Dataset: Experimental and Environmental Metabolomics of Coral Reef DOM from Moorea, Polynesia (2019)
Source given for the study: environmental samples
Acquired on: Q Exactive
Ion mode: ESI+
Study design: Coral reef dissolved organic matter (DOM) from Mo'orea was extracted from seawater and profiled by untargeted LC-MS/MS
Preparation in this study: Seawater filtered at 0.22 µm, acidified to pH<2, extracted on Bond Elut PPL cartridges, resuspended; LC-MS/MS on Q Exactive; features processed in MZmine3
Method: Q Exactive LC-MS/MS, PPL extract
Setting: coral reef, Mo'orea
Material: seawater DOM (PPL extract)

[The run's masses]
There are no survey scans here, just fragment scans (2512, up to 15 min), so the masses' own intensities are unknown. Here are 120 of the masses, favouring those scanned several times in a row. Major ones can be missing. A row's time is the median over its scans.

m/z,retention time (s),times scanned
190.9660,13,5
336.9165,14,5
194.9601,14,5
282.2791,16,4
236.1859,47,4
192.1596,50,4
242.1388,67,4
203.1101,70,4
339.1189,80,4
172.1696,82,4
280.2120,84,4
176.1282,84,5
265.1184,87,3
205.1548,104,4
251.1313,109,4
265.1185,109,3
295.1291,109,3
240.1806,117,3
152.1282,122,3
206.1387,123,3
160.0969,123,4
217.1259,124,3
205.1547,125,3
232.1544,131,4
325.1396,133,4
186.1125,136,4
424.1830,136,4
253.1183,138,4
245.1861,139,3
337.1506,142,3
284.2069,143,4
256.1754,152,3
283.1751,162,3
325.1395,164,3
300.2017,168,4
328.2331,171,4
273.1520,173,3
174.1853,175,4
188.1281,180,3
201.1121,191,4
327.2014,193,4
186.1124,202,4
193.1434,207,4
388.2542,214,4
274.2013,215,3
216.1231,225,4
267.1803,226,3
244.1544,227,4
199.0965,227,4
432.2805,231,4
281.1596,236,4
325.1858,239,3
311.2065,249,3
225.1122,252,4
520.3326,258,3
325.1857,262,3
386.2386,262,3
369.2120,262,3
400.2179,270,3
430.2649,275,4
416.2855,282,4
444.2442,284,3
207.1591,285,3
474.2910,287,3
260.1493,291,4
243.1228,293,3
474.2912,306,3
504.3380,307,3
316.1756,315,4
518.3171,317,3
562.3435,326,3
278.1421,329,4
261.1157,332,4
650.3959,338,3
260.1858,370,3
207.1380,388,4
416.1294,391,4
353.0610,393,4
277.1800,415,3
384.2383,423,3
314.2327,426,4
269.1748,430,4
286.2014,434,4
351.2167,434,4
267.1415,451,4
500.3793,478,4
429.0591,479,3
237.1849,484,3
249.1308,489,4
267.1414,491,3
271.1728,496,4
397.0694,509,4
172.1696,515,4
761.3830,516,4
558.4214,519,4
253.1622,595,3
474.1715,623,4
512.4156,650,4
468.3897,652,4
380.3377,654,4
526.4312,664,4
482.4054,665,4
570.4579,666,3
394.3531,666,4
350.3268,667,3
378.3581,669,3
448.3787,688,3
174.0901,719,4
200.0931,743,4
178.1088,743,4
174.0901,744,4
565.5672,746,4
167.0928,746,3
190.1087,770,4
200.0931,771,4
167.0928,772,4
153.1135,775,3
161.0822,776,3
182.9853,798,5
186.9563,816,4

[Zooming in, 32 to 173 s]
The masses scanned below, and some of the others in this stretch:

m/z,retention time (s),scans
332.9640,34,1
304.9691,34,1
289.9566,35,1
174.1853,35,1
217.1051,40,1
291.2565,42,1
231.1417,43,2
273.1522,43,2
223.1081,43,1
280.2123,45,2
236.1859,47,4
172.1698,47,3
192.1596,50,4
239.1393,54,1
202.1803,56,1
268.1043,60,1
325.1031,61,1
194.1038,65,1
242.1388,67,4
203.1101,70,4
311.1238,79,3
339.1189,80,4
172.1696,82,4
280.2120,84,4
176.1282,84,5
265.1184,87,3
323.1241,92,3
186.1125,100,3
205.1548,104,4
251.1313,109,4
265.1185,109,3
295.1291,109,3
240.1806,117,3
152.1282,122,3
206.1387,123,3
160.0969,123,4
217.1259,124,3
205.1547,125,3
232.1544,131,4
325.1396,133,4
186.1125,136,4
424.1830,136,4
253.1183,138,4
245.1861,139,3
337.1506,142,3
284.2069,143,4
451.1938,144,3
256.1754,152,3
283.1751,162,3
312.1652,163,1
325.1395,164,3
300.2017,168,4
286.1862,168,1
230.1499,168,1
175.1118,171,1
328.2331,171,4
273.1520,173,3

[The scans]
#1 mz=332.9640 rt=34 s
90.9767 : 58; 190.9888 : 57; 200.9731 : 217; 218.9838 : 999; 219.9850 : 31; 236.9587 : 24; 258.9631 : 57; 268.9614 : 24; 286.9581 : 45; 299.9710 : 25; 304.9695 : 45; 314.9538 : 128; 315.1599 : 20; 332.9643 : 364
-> Likely inorganic or metal-containing ion. (p = 0.80)

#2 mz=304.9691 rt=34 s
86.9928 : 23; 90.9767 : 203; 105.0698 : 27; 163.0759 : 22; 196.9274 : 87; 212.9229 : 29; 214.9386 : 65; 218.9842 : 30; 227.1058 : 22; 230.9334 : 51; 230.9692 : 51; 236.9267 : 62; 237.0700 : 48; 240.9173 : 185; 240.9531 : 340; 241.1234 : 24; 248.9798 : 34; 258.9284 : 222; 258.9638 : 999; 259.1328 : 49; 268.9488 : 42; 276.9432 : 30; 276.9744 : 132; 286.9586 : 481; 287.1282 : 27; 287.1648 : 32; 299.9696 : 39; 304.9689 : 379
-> Likely inorganic or metal-containing ion. (p = 0.80)

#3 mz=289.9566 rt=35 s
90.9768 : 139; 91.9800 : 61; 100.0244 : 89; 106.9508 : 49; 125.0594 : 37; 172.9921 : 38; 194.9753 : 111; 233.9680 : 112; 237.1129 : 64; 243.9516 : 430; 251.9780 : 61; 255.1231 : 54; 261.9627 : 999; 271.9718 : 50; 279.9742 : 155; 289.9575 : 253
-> Likely inorganic or metal-containing ion. (p = 0.80)

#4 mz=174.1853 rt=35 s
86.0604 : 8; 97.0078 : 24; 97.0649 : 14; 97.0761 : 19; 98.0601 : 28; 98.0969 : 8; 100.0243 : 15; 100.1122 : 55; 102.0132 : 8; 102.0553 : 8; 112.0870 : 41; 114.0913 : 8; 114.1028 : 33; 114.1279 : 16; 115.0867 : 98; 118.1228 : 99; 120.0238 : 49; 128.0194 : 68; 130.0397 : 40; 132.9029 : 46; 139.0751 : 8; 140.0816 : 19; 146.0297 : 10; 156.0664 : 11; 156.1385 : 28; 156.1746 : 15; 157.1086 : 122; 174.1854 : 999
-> Mass differences fit H2O to 156.1746, C4H8 to 118.1228. Assigned product ions: 118.1228 C6H16NO+, 114.1279 C7H16N+, 100.1122 C6H14N+. C10H24NO+; most likely C10H23NO as [M+H]+. No structure assigned.

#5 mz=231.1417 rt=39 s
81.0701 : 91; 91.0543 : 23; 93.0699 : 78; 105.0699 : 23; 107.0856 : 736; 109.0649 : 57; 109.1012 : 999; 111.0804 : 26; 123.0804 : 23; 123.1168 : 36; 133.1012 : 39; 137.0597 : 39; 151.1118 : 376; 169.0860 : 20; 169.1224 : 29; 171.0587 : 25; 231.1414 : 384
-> Best ion formula, uncertain: C12H23O2S+. This scan alone may not settle the call. (p = 0.90)

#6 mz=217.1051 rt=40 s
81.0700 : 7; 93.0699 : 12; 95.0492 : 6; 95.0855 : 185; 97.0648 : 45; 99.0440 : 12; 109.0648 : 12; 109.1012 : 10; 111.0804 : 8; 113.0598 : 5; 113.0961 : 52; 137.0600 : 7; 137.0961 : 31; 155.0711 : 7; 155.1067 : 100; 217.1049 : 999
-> Low-mass fragments fit 113.0961 C7H13O+, 99.0440 C5H7O2+, 97.0648 C6H9O+, 95.0855 C7H11+, 93.0699 C7H9+.

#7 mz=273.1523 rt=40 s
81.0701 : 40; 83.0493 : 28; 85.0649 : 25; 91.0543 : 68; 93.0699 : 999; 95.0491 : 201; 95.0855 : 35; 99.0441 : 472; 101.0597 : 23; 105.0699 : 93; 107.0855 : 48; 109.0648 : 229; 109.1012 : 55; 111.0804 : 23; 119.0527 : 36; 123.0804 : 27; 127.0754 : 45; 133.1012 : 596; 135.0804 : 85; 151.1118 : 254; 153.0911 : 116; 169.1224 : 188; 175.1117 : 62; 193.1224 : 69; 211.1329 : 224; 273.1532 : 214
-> Best ion formula, uncertain: C14H25O3S+. (p = 0.76)

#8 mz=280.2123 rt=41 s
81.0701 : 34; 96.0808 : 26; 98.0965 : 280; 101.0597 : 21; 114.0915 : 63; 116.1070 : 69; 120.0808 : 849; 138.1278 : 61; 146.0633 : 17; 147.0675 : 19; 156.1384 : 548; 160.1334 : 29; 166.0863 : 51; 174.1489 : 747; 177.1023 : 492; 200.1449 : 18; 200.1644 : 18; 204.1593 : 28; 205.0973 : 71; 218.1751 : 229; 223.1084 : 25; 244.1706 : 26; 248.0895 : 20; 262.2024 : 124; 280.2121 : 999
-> Mass differences fit H2O to 262.2024. C13H30NO5+; most likely C13H29NO5 as [M+H]+. No structure assigned. (p = 0.87)

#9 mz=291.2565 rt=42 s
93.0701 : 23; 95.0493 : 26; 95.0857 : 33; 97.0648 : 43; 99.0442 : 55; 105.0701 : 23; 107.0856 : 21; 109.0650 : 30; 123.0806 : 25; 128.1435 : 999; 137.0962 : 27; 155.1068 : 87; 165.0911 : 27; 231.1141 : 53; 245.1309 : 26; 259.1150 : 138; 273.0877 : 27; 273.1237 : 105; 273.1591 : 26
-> Low-mass fragments fit 128.1435 C8H18N+.

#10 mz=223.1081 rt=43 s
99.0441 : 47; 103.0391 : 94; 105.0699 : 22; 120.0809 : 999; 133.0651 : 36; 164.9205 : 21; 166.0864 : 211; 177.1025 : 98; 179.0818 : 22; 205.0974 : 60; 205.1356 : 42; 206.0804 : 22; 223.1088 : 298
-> Tentatively Glycyl-phenylalanine, NCC(=O)NC(Cc1ccccc1)C(=O)O or a related isomer (C11H14N2O3, [M+H]+). (p = 0.53). Likely class: Carboxylic acids and derivatives.
Structure candidates for C11H14N2O3 [M+H]+, most likely first: Glycyl-phenylalanine, NCC(=O)NC(Cc1ccccc1)C(=O)O 0.38; none of these 0.62

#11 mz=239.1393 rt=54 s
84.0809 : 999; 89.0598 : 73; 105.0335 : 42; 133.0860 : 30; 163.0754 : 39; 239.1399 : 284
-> Assigned product ions: 105.0335 C7H5O+, 84.0809 C5H10N+. Best ion formula, uncertain: C12H19N2O3+. (p = 0.71)

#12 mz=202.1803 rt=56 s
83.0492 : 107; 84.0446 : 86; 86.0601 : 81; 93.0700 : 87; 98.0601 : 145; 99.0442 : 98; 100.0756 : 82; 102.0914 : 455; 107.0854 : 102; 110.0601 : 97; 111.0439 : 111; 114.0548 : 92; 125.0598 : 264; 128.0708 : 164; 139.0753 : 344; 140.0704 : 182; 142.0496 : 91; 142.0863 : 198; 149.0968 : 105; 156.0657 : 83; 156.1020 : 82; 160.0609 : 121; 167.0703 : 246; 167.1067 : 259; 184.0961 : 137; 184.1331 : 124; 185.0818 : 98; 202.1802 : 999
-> Best ion formula, uncertain: C11H24NO2+.

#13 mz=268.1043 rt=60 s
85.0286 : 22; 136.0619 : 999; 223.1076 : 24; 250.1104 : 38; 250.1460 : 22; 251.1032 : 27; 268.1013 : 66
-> Mass differences fit C5H8O4 to 136.0619. [M+H]+ of C10H13N5O4, probably Adenosine, Nc1ncnc2c1ncn2C1OC(CO)C(O)C1O. (p = 0.71). Likely class: Purine nucleosides.
Structure candidates for C10H13N5O4 [M+H]+, most likely first: Adenosine, Nc1ncnc2c1ncn2C1OC(CO)C(O)C1O 0.71; none of these 0.29

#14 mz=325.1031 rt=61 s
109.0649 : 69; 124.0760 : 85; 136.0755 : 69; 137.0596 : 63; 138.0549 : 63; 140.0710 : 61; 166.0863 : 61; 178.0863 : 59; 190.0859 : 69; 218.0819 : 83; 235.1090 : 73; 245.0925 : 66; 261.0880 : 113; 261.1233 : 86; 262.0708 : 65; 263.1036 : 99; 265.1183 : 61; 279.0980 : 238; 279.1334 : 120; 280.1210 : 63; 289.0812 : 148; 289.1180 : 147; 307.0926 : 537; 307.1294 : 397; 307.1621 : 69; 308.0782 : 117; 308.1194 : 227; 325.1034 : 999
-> Mass differences fit H2O to 307.0926, 2 H2O to 289.0812, CH2O2 to 279.0980, CH2O2 + H2O to 261.0880. C14H17N2O7+; most likely C14H16N2O7 as [M+H]+. No structure assigned. (p = 0.72)

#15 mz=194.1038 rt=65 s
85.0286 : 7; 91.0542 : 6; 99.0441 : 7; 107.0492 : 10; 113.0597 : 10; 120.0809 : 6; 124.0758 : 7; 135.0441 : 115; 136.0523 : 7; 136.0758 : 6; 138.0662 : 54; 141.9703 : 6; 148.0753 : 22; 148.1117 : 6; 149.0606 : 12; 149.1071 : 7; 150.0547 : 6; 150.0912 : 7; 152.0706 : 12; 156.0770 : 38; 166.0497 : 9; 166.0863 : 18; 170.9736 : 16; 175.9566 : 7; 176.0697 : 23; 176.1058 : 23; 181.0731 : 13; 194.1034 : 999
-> Best ion formula, uncertain: C8H12N5O+.

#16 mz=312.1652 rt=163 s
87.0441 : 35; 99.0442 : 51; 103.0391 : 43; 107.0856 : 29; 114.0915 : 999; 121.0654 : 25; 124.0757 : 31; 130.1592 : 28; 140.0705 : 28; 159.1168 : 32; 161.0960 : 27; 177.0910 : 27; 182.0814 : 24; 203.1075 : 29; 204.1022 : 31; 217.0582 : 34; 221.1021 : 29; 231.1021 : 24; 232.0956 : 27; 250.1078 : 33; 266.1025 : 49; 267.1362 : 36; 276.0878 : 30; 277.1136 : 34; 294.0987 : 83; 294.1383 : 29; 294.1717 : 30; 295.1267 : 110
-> Best ion formula, uncertain: C12H26NO8+. This scan alone may not settle the call. (p = 0.89)

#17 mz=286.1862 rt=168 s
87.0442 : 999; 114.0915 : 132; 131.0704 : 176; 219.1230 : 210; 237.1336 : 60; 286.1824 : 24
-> C11H28NO7+; most likely C11H24O7 as [M+NH4]+. No structure assigned. (p = 0.71).
Structure candidates for C11H24O7 [M+NH4]+, most likely first: COC(O)COCCOCCOCCOCCO 0.15; none of these 0.85

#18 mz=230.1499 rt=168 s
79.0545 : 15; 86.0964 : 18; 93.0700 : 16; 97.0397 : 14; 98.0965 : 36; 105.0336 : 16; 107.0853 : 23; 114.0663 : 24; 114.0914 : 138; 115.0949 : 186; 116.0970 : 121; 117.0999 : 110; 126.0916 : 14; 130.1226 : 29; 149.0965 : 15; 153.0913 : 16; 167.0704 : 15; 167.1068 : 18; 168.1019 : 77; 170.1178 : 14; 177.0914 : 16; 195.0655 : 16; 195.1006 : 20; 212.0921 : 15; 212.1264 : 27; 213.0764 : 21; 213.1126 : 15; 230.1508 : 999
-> Low-mass fragments fit 130.1226 C7H16NO+, 114.0914 C6H12NO+, 114.0663 C4H8N3O+, 107.0853 C8H11+, 98.0965 C6H12N+.

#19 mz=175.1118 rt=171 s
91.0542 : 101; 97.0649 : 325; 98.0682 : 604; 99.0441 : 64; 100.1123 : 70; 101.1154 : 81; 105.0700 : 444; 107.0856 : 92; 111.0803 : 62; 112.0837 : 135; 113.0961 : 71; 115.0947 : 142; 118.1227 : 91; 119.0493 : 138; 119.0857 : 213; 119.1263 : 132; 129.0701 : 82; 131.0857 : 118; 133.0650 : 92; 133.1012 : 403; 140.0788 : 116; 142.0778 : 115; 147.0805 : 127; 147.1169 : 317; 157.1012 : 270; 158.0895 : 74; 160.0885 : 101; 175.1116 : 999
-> Mass differences fit H2O to 157.1012, CO to 147.1169, C2H2O to 133.1012, C6H6 to 97.0649. Ion formula C12H15O+; adduct and structure open. (p = 1.00)

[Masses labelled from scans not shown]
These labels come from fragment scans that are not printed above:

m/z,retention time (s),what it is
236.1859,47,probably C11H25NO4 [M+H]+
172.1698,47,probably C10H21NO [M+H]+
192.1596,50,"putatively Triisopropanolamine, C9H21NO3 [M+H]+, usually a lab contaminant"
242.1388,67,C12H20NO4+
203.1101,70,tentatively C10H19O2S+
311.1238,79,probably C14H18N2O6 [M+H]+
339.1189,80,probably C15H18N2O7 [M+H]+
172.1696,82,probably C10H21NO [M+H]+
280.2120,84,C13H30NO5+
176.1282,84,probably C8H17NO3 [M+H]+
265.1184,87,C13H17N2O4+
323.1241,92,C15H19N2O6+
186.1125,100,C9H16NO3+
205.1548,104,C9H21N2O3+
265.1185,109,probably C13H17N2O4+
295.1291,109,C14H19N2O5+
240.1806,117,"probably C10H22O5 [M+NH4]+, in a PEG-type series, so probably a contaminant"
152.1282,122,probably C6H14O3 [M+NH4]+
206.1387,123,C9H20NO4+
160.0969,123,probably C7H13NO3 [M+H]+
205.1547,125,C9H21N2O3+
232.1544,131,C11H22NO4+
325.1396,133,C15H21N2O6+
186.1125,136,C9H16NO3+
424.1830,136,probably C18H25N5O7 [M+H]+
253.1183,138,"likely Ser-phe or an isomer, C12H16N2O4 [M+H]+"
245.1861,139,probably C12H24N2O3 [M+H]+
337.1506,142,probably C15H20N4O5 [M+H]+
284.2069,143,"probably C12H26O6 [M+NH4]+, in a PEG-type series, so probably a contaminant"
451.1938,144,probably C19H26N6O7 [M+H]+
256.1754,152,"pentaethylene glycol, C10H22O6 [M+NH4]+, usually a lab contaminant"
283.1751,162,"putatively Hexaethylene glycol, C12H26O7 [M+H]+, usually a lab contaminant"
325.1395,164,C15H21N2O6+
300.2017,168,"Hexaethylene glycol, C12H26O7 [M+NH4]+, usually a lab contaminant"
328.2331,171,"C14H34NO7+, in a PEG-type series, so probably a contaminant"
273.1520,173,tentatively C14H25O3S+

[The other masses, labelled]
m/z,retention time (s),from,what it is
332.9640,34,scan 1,probably an inorganic or metal-containing ion
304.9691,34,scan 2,probably an inorganic or metal-containing ion
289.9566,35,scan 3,probably an inorganic or metal-containing ion
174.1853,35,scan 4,probably C10H23NO [M+H]+
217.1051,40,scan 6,not assigned
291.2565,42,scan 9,not assigned
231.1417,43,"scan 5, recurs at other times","tentatively C12H23O2S+ (perhaps background, or a peak's tail)"
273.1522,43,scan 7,tentatively C14H25O3S+
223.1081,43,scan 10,"tentatively Glycyl-phenylalanine or an isomer, C11H14N2O3 [M+H]+"
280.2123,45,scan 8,probably C13H29NO5 [M+H]+
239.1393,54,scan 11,tentatively C12H19N2O3+
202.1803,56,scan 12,tentatively C11H24NO2+
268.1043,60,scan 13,"likely Adenosine, C10H13N5O4 [M+H]+"
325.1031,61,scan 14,probably C14H16N2O7 [M+H]+
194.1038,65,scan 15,tentatively C8H12N5O+
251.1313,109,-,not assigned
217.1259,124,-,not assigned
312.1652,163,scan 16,tentatively C12H26NO8+
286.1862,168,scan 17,probably C11H24O7 [M+NH4]+
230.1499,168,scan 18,not assigned
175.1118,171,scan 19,C12H15O+